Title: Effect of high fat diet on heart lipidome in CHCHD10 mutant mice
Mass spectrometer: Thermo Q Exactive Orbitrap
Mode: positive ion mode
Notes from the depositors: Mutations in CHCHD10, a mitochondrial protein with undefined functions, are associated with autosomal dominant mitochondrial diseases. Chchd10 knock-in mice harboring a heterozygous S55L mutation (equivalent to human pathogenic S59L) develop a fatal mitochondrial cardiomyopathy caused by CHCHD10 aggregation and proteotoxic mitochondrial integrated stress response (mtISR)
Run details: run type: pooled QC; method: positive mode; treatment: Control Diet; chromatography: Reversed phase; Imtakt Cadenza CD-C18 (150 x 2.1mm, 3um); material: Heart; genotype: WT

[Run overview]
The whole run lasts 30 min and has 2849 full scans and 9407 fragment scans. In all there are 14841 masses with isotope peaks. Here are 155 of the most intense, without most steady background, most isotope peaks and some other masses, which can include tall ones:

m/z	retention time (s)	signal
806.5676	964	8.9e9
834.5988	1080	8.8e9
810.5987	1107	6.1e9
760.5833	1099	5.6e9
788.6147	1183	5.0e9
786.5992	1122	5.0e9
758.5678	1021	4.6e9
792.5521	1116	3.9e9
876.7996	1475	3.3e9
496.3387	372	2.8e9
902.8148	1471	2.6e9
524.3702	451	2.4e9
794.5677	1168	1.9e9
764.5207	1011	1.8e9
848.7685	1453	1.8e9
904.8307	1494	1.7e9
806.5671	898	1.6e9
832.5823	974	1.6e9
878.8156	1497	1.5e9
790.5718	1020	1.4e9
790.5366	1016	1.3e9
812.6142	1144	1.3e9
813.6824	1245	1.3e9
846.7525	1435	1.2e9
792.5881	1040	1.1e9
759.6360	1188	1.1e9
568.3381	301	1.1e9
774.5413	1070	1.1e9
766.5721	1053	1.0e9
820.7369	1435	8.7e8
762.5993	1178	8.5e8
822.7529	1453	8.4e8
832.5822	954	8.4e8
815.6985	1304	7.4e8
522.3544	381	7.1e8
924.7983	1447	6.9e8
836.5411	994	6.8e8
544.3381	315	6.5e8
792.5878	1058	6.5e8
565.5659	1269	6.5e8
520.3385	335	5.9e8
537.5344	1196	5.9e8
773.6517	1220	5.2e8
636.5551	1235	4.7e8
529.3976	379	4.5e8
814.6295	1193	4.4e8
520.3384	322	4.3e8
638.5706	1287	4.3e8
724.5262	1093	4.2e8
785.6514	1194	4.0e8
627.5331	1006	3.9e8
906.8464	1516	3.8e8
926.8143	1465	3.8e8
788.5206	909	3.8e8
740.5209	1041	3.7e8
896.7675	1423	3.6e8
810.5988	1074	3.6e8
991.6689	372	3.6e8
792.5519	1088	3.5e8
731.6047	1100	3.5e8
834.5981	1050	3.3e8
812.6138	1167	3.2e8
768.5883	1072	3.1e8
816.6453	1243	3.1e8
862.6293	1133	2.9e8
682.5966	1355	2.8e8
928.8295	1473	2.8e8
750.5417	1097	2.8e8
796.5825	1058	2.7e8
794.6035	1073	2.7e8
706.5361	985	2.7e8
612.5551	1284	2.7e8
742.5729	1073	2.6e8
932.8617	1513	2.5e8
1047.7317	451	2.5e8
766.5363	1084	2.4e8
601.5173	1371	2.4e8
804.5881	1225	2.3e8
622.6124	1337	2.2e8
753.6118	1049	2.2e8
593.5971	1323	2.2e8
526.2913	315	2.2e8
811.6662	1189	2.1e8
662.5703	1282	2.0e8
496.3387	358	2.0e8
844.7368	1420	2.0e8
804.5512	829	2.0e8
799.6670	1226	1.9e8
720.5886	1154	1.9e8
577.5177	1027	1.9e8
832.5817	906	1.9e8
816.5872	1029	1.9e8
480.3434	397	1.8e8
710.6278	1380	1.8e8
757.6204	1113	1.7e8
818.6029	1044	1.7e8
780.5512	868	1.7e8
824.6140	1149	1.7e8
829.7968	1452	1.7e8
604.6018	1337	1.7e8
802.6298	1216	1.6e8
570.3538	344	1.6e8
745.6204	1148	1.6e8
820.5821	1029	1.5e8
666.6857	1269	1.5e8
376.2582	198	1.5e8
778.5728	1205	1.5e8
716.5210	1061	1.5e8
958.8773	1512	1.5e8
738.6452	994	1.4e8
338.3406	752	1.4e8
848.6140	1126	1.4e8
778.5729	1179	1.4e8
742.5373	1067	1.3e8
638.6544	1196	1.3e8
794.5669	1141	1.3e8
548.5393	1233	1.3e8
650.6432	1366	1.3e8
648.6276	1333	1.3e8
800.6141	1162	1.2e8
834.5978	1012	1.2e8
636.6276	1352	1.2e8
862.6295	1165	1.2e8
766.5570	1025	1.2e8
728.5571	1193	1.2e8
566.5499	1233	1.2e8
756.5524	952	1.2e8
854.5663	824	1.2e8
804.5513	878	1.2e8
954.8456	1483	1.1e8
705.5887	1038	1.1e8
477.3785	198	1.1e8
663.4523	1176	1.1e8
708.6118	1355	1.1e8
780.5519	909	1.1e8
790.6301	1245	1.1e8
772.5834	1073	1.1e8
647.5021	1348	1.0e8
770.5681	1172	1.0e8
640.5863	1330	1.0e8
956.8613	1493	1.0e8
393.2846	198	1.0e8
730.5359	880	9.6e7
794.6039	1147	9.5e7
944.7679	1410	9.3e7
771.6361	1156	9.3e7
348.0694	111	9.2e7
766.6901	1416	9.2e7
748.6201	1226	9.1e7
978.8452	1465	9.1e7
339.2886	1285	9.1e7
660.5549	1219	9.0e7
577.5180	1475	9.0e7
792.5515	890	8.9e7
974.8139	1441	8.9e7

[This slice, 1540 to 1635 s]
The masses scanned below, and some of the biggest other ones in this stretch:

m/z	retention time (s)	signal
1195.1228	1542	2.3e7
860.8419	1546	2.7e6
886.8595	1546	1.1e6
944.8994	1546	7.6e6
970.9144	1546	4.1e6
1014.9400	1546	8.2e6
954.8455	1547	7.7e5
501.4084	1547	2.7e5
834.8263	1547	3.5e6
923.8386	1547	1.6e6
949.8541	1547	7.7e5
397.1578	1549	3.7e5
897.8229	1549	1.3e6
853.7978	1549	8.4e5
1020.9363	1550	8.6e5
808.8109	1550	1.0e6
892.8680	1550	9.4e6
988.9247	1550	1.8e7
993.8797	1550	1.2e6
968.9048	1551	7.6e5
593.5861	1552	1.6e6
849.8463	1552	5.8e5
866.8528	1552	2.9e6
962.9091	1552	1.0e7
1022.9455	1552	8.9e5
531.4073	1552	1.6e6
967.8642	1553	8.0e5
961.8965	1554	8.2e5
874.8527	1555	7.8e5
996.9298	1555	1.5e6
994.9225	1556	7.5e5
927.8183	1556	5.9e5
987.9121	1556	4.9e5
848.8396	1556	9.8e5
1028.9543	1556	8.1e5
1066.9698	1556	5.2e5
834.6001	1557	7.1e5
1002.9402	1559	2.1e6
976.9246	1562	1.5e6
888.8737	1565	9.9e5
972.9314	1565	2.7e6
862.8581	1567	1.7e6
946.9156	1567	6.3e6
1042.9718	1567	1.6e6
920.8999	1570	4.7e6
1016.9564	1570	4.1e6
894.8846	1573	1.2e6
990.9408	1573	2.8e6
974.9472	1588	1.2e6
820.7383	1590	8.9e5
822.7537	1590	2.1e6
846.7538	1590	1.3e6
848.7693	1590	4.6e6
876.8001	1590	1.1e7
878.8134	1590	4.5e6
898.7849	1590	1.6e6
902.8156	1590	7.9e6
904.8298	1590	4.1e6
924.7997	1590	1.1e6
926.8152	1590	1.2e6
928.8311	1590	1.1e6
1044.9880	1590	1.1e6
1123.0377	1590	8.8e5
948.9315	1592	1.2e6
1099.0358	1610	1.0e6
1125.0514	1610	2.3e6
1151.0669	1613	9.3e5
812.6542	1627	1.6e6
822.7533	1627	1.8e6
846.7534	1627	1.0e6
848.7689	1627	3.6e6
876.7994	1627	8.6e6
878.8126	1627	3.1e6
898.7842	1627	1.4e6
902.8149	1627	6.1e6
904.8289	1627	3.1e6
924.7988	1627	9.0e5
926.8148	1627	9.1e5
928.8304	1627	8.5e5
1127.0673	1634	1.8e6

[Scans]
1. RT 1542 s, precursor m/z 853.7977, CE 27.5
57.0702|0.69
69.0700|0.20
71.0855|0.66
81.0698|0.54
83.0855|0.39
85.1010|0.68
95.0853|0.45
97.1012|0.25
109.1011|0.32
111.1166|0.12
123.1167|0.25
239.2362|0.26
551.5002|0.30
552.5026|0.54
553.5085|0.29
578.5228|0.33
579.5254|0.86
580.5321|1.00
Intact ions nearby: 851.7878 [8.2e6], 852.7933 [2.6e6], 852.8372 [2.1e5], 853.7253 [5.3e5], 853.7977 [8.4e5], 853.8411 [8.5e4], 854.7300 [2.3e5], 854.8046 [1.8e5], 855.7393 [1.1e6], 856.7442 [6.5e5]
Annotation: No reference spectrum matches. No confident formula. Fragments with one fitting formula: 123.1167 C9H15+, 111.1166 C8H15+, 109.1011 C8H13+, 97.1012 C7H13+, 95.0853 C7H11+, 85.1010 C6H13+, 83.0855 C6H11+, 81.0698 C6H9+, 71.0855 C5H11+, 69.0700 C5H9+, 57.0702 C4H9+.

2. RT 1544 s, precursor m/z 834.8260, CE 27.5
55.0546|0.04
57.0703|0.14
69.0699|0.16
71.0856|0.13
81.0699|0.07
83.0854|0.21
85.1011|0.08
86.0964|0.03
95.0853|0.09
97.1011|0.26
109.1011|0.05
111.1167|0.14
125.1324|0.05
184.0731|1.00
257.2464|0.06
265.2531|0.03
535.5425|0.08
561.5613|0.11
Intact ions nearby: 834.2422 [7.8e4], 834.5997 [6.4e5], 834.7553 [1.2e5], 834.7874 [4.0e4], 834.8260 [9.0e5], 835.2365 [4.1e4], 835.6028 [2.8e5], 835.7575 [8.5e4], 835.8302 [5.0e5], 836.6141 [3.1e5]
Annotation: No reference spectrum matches. No confident formula. Fragments with one fitting formula: 111.1167 C8H15+, 109.1011 C8H13+, 97.1011 C7H13+, 95.0853 C7H11+, 85.1011 C6H13+, 83.0854 C6H11+, 81.0699 C6H9+, 71.0856 C5H11+, 69.0699 C5H9+, 57.0703 C4H9+. The spectrum may be mixed.

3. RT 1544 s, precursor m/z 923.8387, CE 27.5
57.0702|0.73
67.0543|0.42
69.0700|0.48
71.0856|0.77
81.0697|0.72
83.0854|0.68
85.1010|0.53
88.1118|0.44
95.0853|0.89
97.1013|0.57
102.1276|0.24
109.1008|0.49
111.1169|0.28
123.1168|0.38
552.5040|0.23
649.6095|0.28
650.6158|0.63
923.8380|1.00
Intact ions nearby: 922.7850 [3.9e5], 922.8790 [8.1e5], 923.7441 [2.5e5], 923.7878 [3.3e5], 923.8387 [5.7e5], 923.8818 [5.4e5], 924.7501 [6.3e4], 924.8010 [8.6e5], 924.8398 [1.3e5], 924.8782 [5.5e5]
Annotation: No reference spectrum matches. No confident formula. Fragments with one fitting formula: 123.1168 C9H15+, 111.1169 C8H15+, 109.1008 C8H13+, 102.1276 C6H16N+, 97.1013 C7H13+, 95.0853 C7H11+, 88.1118 C5H14N+, 85.1010 C6H13+, 83.0854 C6H11+, 81.0697 C6H9+, 71.0856 C5H11+, 69.0700 C5H9+, 67.0543 C5H7+, 57.0702 C4H9+. The spectrum may be mixed.

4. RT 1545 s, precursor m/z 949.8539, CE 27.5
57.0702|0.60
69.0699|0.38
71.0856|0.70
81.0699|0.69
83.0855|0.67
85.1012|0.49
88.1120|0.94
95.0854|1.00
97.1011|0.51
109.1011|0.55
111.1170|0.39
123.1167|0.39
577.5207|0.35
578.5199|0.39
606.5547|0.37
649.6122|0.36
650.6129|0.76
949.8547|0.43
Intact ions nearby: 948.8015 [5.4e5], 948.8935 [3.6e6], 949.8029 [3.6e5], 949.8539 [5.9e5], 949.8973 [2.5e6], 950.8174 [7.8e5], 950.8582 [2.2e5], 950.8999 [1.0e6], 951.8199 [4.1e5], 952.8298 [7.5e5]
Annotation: Tentative composition C61H114NaO5+. The spectrum may be mixed.
Fragment ions: 57.0702: C4H9+; 69.0699: C5H9+; 71.0856: C5H11+; 81.0699: C6H9+; 83.0855: C6H11+; 85.1012: C6H13+; 95.0854: C7H11+; 97.1011: C7H13+; 109.1011: C8H13+; 111.1170: C8H15+; 123.1167: C9H15+; 649.6122: C42H81O4+; 949.8547: C61H114NaO5+ (precursor)

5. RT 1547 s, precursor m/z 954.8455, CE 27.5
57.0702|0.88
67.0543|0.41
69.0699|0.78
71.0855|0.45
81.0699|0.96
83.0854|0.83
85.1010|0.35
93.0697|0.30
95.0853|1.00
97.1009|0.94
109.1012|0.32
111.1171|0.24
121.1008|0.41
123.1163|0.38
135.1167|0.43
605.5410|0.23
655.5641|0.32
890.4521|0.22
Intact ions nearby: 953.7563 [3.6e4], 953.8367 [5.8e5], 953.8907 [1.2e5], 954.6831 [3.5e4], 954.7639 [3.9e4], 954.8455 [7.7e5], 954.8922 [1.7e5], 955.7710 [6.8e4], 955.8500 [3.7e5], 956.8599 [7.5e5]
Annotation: The ion is C61H112NO6+. (p = 0.93).
Fragment ions: 57.0702: C4H9+; 67.0543: C5H7+; 69.0699: C5H9+; 71.0855: C5H11+; 81.0699: C6H9+; 83.0854: C6H11+; 85.1010: C6H13+; 93.0697: C7H9+; 95.0853: C7H11+; 97.1009: C7H13+; 109.1012: C8H13+; 111.1171: C8H15+; 121.1008: C9H13+; 123.1163: C9H15+; 135.1167: C10H15+; 655.5641: C43H75O4+

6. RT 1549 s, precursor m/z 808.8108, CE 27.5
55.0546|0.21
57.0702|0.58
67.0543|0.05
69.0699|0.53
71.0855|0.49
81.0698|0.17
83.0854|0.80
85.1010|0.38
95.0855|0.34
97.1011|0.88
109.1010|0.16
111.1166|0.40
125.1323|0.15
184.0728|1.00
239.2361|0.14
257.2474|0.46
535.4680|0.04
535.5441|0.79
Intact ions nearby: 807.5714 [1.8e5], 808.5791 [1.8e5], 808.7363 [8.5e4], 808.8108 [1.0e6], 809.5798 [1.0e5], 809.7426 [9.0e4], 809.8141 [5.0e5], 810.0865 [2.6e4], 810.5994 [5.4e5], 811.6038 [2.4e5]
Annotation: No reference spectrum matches. No confident formula. Fragments with one fitting formula: 125.1323 C9H17+, 111.1166 C8H15+, 109.1010 C8H13+, 97.1011 C7H13+, 95.0855 C7H11+, 85.1010 C6H13+, 83.0854 C6H11+, 81.0698 C6H9+, 71.0855 C5H11+, 69.0699 C5H9+, 67.0543 C5H7+, 57.0702 C4H9+, 55.0546 C4H7+.

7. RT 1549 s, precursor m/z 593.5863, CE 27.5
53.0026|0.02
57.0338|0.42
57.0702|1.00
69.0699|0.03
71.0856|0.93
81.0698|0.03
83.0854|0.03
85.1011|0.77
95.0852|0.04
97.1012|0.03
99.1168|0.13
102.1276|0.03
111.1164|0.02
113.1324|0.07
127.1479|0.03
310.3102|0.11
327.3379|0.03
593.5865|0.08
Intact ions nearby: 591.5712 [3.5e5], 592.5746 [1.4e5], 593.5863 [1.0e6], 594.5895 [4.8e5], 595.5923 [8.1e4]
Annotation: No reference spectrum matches. Formula candidates: C39H77O3+ 0.85. The first would be C39H76O3 as [M+H]+. Assuming C39H77O3+: fragment formulas: 113.1324 C8H17+, 99.1168 C7H15+, 85.1011 C6H13+, 71.0856 C5H11+, 57.0702 C4H9+, 57.0338 C3H5O+.

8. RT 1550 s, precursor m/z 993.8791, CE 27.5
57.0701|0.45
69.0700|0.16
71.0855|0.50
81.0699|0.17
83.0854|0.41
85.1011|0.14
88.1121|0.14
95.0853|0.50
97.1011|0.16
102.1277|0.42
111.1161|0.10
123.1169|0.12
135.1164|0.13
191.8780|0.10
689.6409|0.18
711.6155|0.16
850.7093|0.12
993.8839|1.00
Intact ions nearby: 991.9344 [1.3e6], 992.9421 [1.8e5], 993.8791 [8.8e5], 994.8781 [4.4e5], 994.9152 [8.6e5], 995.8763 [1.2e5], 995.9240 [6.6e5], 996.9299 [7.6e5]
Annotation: Tentative composition C63H118NaO6+.
Fragment ions: 57.0701: C4H9+; 69.0700: C5H9+; 71.0855: C5H11+; 81.0699: C6H9+; 83.0854: C6H11+; 85.1011: C6H13+; 95.0853: C7H11+; 97.1011: C7H13+; 111.1161: C8H15+; 123.1169: C9H15+; 135.1164: C10H15+; 993.8839: C63H118NaO6+ (precursor)

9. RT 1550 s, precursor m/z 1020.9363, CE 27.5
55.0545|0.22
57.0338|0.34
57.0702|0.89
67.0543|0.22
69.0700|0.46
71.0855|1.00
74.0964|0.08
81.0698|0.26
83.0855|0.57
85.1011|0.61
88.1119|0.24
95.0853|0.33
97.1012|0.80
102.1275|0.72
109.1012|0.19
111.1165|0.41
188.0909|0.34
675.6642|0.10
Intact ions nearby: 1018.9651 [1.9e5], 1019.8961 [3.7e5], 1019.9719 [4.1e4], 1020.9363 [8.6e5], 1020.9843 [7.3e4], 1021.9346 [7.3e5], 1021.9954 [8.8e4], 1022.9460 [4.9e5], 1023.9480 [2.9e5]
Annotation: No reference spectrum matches. No confident formula. Fragments with one fitting formula: 111.1165 C8H15+, 109.1012 C8H13+, 102.1275 C6H16N+, 97.1012 C7H13+, 95.0853 C7H11+, 88.1119 C5H14N+, 85.1011 C6H13+, 83.0855 C6H11+, 81.0698 C6H9+, 74.0964 C4H12N+, 71.0855 C5H11+, 69.0700 C5H9+, 67.0543 C5H7+, 57.0702 C4H9+, 57.0338 C3H5O+, 55.0545 C4H7+.

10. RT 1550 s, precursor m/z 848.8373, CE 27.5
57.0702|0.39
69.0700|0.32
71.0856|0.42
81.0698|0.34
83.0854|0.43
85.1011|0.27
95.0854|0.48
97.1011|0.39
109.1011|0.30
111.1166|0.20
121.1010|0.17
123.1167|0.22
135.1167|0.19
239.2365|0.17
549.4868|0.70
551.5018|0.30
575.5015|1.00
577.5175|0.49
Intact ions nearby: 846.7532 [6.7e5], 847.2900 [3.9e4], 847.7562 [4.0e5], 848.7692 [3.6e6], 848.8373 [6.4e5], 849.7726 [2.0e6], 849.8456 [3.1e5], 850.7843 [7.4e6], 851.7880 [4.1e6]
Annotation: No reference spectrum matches. No confident formula. Fragments with one fitting formula: 135.1167 C10H15+, 123.1167 C9H15+, 121.1010 C9H13+, 111.1166 C8H15+, 109.1011 C8H13+, 97.1011 C7H13+, 95.0854 C7H11+, 85.1011 C6H13+, 83.0854 C6H11+, 81.0698 C6H9+, 71.0856 C5H11+, 69.0700 C5H9+, 57.0702 C4H9+. The spectrum may be mixed.

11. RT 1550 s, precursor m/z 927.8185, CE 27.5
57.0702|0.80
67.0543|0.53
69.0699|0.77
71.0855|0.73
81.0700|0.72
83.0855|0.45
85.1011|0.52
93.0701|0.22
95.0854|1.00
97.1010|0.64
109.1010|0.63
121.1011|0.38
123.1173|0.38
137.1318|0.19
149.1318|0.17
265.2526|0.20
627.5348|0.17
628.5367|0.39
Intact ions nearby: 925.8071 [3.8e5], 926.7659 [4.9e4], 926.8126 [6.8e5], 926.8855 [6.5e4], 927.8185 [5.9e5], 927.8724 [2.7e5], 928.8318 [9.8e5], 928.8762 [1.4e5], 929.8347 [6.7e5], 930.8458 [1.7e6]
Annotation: Tentative composition C59H108NO6+.

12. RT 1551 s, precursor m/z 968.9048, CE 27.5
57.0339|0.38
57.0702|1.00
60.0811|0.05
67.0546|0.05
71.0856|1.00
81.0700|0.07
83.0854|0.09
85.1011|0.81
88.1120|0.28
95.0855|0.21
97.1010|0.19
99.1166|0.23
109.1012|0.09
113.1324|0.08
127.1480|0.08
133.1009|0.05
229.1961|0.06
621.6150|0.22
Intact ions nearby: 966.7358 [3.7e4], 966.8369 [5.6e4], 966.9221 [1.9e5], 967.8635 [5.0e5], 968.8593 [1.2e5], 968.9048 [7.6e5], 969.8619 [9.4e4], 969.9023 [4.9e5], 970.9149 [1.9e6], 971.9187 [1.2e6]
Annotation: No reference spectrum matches. No confident formula. Fragments with one fitting formula: 133.1009 C10H13+, 127.1480 C9H19+, 113.1324 C8H17+, 109.1012 C8H13+, 99.1166 C7H15+, 97.1010 C7H13+, 95.0855 C7H11+, 88.1120 C5H14N+, 85.1011 C6H13+, 83.0854 C6H11+, 81.0700 C6H9+, 71.0856 C5H11+, 67.0546 C5H7+, 60.0811 C3H10N+, 57.0702 C4H9+, 57.0339 C3H5O+.

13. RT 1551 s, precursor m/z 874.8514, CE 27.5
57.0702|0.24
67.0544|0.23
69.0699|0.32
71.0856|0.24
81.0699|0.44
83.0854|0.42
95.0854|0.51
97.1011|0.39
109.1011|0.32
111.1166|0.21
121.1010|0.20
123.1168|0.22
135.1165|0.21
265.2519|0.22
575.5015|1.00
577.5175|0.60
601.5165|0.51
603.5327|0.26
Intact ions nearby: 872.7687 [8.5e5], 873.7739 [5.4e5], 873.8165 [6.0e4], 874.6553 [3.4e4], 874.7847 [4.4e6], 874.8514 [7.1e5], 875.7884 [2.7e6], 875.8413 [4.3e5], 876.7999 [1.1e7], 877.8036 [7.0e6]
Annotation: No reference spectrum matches. No confident formula. Fragments with one fitting formula: 135.1165 C10H15+, 123.1168 C9H15+, 121.1010 C9H13+, 111.1166 C8H15+, 109.1011 C8H13+, 97.1011 C7H13+, 95.0854 C7H11+, 83.0854 C6H11+, 81.0699 C6H9+, 71.0856 C5H11+, 69.0699 C5H9+, 67.0544 C5H7+, 57.0702 C4H9+. The spectrum may be mixed.

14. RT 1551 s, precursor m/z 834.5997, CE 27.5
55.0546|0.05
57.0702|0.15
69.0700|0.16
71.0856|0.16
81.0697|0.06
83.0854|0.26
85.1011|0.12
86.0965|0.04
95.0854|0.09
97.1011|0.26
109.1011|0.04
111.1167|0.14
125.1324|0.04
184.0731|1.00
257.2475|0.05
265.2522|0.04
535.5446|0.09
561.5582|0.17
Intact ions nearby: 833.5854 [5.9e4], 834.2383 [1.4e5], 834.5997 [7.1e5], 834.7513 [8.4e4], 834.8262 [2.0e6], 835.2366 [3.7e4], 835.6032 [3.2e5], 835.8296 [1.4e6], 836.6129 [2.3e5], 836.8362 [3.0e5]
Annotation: C48H85NO8P+; most likely C48H84NO8P as [M+H]+. No structure assigned. (p = 0.74) Class: Glycerophospholipids. The spectrum may be mixed.
Fragment ions: 55.0546: C4H7+; 57.0702: C4H9+; 69.0700: C5H9+; 71.0856: C5H11+; 81.0697: C6H9+; 83.0854: C6H11+; 85.1011: C6H13+; 95.0854: C7H11+; 97.1011: C7H13+; 111.1167: C8H15+; 125.1324: C9H17+; 257.2475: C16H33O2+; 535.5446: C36H71O2+; 561.5582: C38H73O2+

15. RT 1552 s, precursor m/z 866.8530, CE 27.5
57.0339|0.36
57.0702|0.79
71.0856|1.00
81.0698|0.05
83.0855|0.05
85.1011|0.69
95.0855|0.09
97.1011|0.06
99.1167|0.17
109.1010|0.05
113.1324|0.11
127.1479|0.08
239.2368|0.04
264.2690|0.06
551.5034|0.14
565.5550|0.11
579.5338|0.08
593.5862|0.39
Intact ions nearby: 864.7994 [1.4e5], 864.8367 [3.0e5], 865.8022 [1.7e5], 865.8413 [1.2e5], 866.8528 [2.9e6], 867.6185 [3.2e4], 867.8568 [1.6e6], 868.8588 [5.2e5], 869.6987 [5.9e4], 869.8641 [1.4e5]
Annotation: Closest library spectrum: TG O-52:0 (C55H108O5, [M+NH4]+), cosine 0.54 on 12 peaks; too weak to name it. No confident formula. Fragments with one fitting formula: 127.1479 C9H19+, 113.1324 C8H17+, 109.1010 C8H13+, 99.1167 C7H15+, 97.1011 C7H13+, 95.0855 C7H11+, 85.1011 C6H13+, 71.0856 C5H11+, 57.0702 C4H9+, 57.0339 C3H5O+.

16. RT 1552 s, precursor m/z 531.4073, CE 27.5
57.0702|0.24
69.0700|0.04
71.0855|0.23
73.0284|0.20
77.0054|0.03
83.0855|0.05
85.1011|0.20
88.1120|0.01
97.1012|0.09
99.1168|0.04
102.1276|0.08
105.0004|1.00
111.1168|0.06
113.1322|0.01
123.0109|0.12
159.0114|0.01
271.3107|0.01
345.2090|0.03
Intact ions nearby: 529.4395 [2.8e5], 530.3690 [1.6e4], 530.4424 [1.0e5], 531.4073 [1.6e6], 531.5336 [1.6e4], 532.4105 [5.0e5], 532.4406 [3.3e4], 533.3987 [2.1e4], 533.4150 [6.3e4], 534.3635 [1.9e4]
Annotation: [M+H]+ of C30H58O5S; probably CCCCCCCCCCCCOC(=O)CCSCCC(=O)OCCCCCCC(O)CCCCC or a near isomer. (p = 0.86).
Fragment ions: 57.0702: C4H9+; 69.0700: C5H9+; 71.0855: C5H11+; 73.0284: C3H5O2+; 83.0855: C6H11+; 85.1011: C6H13+; 97.1012: C7H13+; 99.1168: C7H15+; 105.0004: C3H5O2S+; 111.1168: C8H15+; 123.0109: C3H7O3S+

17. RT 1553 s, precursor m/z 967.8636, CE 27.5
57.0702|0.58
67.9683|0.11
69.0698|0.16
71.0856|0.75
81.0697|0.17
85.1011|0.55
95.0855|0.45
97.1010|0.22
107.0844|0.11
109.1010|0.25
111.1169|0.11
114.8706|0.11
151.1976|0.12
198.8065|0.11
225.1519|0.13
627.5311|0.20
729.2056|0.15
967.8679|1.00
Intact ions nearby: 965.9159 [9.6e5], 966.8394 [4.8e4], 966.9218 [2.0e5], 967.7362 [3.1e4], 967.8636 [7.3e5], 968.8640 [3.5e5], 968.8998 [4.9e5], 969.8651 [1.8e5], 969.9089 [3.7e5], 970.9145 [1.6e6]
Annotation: Tentative composition C61H116NaO6+.
Fragment ions: 57.0702: C4H9+; 69.0698: C5H9+; 71.0856: C5H11+; 81.0697: C6H9+; 85.1011: C6H13+; 95.0855: C7H11+; 97.1010: C7H13+; 107.0844: C8H11+; 109.1010: C8H13+; 111.1169: C8H15+; 627.5311: C39H72NaO4+; 967.8679: C61H116NaO6+ (precursor)

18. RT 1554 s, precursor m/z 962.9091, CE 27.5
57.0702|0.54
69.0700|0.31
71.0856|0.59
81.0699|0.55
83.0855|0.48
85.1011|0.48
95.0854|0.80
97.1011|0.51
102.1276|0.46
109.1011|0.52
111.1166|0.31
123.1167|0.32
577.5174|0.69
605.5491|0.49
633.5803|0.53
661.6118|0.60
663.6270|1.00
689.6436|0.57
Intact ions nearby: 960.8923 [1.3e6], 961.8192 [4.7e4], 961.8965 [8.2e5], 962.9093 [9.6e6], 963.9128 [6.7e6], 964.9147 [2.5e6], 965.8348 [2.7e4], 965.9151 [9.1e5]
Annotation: The ion is C61H120NO6+. (p = 0.99). Class: Glycerolipids.
Fragment ions: 57.0702: C4H9+; 69.0700: C5H9+; 71.0856: C5H11+; 81.0699: C6H9+; 83.0855: C6H11+; 85.1011: C6H13+; 95.0854: C7H11+; 97.1011: C7H13+; 109.1011: C8H13+; 111.1166: C8H15+; 123.1167: C9H15+; 577.5174: C37H69O4+; 605.5491: C39H73O4+; 633.5803: C41H77O4+; 661.6118: C43H81O4+; 663.6270: C43H83O4+; 689.6436: C45H85O4+

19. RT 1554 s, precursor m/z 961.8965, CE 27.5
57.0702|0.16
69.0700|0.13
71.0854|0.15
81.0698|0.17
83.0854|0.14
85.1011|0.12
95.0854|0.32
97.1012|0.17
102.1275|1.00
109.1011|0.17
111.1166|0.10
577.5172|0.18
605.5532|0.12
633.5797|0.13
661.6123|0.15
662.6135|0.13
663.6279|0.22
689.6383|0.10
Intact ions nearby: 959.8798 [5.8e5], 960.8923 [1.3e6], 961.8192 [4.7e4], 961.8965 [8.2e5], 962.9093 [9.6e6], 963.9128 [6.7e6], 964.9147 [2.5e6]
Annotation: The ion is C61H118NO6+. The selected precursor is its M+1 isotope peak. (p = 0.97)

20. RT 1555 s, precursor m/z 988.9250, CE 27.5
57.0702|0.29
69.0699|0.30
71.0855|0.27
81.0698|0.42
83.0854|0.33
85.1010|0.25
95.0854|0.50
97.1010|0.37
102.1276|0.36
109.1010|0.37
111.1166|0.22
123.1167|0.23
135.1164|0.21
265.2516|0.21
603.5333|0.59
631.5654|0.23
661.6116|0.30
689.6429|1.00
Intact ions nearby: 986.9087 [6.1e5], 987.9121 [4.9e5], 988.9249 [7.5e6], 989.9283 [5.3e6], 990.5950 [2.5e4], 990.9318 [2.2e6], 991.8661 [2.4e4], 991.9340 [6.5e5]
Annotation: The ion is C63H122NO6+. (p = 1.00).
Fragment ions: 57.0702: C4H9+; 69.0699: C5H9+; 71.0855: C5H11+; 81.0698: C6H9+; 83.0854: C6H11+; 85.1010: C6H13+; 95.0854: C7H11+; 97.1010: C7H13+; 109.1010: C8H13+; 111.1166: C8H15+; 123.1167: C9H15+; 135.1164: C10H15+; 265.2516: C18H33O+; 603.5333: C39H71O4+; 631.5654: C41H75O4+; 661.6116: C43H81O4+; 689.6429: C45H85O4+

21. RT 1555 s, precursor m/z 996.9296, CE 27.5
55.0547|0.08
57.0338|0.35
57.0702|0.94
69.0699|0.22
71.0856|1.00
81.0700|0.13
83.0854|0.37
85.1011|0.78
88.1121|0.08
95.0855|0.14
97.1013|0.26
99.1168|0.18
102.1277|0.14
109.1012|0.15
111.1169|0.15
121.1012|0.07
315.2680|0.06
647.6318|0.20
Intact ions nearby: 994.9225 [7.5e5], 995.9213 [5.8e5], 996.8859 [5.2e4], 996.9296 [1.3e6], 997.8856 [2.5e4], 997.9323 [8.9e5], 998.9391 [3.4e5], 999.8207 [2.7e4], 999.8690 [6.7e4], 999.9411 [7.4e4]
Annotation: The ion is C65H122NO5+. This ion alone may not settle the call. (p = 0.92).
Fragment ions: 55.0547: C4H7+; 57.0338: C3H5O+; 57.0702: C4H9+; 69.0699: C5H9+; 71.0856: C5H11+; 81.0700: C6H9+; 83.0854: C6H11+; 85.1011: C6H13+; 88.1121: C5H14N+; 95.0855: C7H11+; 97.1013: C7H13+; 99.1168: C7H15+; 102.1277: C6H16N+; 109.1012: C8H13+; 111.1169: C8H15+; 121.1012: C9H13+; 315.2680: C22H35O+; 647.6318: C43H83O3+

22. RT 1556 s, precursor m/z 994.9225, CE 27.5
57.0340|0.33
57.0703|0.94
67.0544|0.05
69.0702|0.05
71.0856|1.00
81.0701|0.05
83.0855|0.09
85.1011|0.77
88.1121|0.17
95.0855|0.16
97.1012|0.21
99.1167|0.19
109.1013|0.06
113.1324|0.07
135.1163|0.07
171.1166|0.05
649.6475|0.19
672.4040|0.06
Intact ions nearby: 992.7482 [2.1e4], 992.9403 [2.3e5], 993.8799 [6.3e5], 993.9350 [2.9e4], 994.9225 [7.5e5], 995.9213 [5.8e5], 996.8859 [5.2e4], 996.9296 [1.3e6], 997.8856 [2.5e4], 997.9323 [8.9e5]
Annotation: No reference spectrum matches. No confident formula. Fragments with one fitting formula: 171.1166 C13H15+, 135.1163 C10H15+, 113.1324 C8H17+, 109.1013 C8H13+, 99.1167 C7H15+, 97.1012 C7H13+, 95.0855 C7H11+, 88.1121 C5H14N+, 85.1011 C6H13+, 83.0855 C6H11+, 71.0856 C5H11+, 57.0703 C4H9+, 57.0340 C3H5O+.

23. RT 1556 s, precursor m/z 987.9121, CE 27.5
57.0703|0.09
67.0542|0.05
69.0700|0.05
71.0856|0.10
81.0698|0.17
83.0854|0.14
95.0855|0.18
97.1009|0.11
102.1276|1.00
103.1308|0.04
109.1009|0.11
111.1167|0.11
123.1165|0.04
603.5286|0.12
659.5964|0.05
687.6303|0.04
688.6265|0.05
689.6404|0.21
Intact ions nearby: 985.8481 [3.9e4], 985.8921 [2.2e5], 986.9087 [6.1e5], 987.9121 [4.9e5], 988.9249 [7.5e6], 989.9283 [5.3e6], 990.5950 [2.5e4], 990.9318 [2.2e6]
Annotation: The ion is C63H120NO6+. (p = 0.93) Class: Glycerolipids. The selected precursor is its M+1 isotope peak.

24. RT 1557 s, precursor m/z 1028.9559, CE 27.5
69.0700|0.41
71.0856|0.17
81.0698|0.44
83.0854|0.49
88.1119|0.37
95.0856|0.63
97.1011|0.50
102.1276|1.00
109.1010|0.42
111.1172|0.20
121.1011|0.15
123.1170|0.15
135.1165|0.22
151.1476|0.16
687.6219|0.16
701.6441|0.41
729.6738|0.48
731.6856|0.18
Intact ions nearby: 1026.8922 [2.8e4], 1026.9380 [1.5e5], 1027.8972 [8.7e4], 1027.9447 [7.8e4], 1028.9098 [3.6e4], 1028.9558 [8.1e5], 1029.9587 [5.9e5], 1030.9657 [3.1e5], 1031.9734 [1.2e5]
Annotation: The ion is C66H126NO6+. (p = 0.98).
Fragment ions: 69.0700: C5H9+; 71.0856: C5H11+; 81.0698: C6H9+; 83.0854: C6H11+; 95.0856: C7H11+; 97.1011: C7H13+; 109.1010: C8H13+; 111.1172: C8H15+; 121.1011: C9H13+; 123.1170: C9H15+; 135.1165: C10H15+; 151.1476: C11H19+; 701.6441: C46H85O4+; 729.6738: C48H89O4+

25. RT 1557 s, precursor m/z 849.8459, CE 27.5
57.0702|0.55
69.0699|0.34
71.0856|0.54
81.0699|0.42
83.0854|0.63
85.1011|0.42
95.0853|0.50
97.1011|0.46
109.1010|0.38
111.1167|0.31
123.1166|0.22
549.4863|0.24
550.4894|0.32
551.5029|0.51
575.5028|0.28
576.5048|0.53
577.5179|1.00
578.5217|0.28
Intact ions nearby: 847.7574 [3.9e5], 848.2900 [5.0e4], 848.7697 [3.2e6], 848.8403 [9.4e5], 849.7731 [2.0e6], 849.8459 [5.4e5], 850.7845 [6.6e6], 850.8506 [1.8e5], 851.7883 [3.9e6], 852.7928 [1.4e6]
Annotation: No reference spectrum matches. No confident formula. Fragments with one fitting formula: 123.1166 C9H15+, 111.1167 C8H15+, 109.1010 C8H13+, 97.1011 C7H13+, 95.0853 C7H11+, 85.1011 C6H13+, 83.0854 C6H11+, 81.0699 C6H9+, 71.0856 C5H11+, 69.0699 C5H9+, 57.0702 C4H9+. The spectrum may be mixed.

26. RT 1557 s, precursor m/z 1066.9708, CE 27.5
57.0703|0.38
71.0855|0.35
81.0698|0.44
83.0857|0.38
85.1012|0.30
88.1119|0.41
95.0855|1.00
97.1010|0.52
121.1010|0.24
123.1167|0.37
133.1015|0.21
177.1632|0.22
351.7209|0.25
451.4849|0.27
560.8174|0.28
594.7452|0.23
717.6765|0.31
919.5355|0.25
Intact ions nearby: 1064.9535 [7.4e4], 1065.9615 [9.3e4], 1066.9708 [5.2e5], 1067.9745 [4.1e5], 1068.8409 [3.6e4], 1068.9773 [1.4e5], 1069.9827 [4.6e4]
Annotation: The ion is C69H128NO6+. (p = 0.99).
Fragment ions: 57.0703: C4H9+; 71.0855: C5H11+; 81.0698: C6H9+; 83.0857: C6H11+; 85.1012: C6H13+; 95.0855: C7H11+; 97.1010: C7H13+; 121.1010: C9H13+; 123.1167: C9H15+; 133.1015: C10H13+; 177.1632: C13H21+; 717.6765: C47H89O4+

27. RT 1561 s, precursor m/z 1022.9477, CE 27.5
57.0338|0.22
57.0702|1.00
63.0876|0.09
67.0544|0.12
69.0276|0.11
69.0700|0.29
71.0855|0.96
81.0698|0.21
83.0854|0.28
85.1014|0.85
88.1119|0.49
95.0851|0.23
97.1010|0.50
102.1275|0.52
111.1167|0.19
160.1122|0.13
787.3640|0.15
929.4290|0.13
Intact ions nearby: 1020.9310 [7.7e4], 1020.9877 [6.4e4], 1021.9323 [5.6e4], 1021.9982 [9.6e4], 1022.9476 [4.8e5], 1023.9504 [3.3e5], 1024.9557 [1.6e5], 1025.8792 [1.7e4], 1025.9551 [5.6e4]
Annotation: Tentative composition C67H124NO5+. This ion alone may not settle the call. (p = 0.50).
Fragment ions: 57.0338: C3H5O+; 57.0702: C4H9+; 67.0544: C5H7+; 69.0700: C5H9+; 71.0855: C5H11+; 81.0698: C6H9+; 83.0854: C6H11+; 85.1014: C6H13+; 88.1119: C5H14N+; 95.0851: C7H11+; 97.1010: C7H13+; 102.1275: C6H16N+; 111.1167: C8H15+; 160.1122: C11H14N+

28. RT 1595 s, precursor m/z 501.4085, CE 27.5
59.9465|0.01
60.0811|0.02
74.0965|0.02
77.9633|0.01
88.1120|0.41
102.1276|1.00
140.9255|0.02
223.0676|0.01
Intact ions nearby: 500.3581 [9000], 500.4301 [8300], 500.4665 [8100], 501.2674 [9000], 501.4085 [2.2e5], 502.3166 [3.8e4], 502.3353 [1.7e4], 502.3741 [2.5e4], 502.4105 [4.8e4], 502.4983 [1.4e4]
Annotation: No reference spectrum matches. No confident formula. Fragments with one fitting formula: 102.1276 C6H16N+, 88.1120 C5H14N+.

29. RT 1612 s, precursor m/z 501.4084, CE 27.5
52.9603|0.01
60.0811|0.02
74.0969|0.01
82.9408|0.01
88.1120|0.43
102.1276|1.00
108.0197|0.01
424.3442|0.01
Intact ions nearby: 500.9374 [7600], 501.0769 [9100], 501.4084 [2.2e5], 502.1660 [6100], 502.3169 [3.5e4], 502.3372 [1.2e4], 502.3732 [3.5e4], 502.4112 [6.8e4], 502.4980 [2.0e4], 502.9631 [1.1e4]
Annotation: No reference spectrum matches. No confident formula. Fragments with one fitting formula: 102.1276 C6H16N+, 88.1120 C5H14N+.

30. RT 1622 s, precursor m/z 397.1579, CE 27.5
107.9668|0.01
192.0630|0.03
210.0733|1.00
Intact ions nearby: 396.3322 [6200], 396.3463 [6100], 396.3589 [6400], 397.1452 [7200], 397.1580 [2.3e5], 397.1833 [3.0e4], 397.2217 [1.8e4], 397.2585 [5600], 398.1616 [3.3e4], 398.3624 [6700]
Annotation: The ion is C16H26N2NaO8+. (p = 0.95).
Fragment ions: 210.0733: C8H13NNaO4+

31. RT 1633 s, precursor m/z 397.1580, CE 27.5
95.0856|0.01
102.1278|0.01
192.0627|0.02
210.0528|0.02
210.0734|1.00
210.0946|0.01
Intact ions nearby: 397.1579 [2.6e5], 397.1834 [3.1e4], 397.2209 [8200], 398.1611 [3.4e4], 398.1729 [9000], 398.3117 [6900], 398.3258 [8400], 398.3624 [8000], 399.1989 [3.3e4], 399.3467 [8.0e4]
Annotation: The ion is C16H26N2NaO8+. (p = 0.95).
Fragment ions: 210.0734: C8H13NNaO4+

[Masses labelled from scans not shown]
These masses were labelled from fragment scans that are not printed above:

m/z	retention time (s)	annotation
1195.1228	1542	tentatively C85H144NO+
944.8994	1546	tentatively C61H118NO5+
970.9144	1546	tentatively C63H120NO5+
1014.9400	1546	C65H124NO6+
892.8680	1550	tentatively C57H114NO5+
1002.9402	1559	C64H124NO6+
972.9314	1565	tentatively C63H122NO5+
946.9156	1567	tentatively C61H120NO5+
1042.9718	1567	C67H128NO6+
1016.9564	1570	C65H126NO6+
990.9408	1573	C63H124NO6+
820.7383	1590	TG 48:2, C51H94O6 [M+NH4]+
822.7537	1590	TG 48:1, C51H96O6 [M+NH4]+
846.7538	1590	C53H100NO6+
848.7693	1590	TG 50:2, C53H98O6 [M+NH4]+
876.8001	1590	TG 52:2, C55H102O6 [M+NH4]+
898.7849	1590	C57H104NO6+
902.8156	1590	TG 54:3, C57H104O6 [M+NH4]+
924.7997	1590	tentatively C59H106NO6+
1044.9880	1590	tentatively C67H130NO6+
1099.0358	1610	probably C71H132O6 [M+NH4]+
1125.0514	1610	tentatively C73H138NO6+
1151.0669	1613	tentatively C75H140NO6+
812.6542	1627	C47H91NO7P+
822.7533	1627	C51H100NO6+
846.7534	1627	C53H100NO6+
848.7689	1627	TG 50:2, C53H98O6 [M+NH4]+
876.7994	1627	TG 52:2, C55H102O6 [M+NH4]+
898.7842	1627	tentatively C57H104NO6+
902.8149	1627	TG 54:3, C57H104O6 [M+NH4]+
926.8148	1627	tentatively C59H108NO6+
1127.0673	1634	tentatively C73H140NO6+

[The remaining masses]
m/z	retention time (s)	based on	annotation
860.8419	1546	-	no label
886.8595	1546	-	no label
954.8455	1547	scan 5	C61H112NO6+
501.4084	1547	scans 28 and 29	no label
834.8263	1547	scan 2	no label
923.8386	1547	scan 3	no label
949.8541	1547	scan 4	tentatively C61H114NaO5+ (the spectrum may be mixed)
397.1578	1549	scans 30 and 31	C16H26N2NaO8+
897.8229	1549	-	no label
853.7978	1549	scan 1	no label
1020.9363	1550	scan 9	no label
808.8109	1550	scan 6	no label
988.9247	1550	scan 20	C63H122NO6+
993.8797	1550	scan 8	tentatively C63H118NaO6+
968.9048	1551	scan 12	no label
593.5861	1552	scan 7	no label
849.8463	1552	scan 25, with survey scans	probably an isotope peak of 848.8396
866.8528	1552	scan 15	no label
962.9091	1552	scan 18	C61H120NO6+
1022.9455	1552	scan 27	tentatively C67H124NO5+
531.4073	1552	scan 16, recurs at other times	likely CCCCCCCCCCCCOC(=O)CCSCCC(=O)OCCCCCCC(O)CCCCC or an isomer, C30H58O5S [M+H]+, usually a lab contaminant (perhaps background, or a peak's tail)
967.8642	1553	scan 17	tentatively C61H116NaO6+
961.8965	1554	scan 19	perhaps an isotope peak of C61H118NO6+
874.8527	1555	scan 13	no label
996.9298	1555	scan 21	probably C65H122NO5+
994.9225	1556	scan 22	no label
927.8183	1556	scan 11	perhaps an isotope peak of C59H108NO6+
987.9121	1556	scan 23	perhaps an isotope peak of C63H120NO6+
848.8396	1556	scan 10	no label
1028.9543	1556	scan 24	C66H126NO6+
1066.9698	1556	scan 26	C69H128NO6+
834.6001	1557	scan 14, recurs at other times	probably C48H84NO8P [M+H]+ (the spectrum may be mixed) (perhaps background, or a peak's tail)
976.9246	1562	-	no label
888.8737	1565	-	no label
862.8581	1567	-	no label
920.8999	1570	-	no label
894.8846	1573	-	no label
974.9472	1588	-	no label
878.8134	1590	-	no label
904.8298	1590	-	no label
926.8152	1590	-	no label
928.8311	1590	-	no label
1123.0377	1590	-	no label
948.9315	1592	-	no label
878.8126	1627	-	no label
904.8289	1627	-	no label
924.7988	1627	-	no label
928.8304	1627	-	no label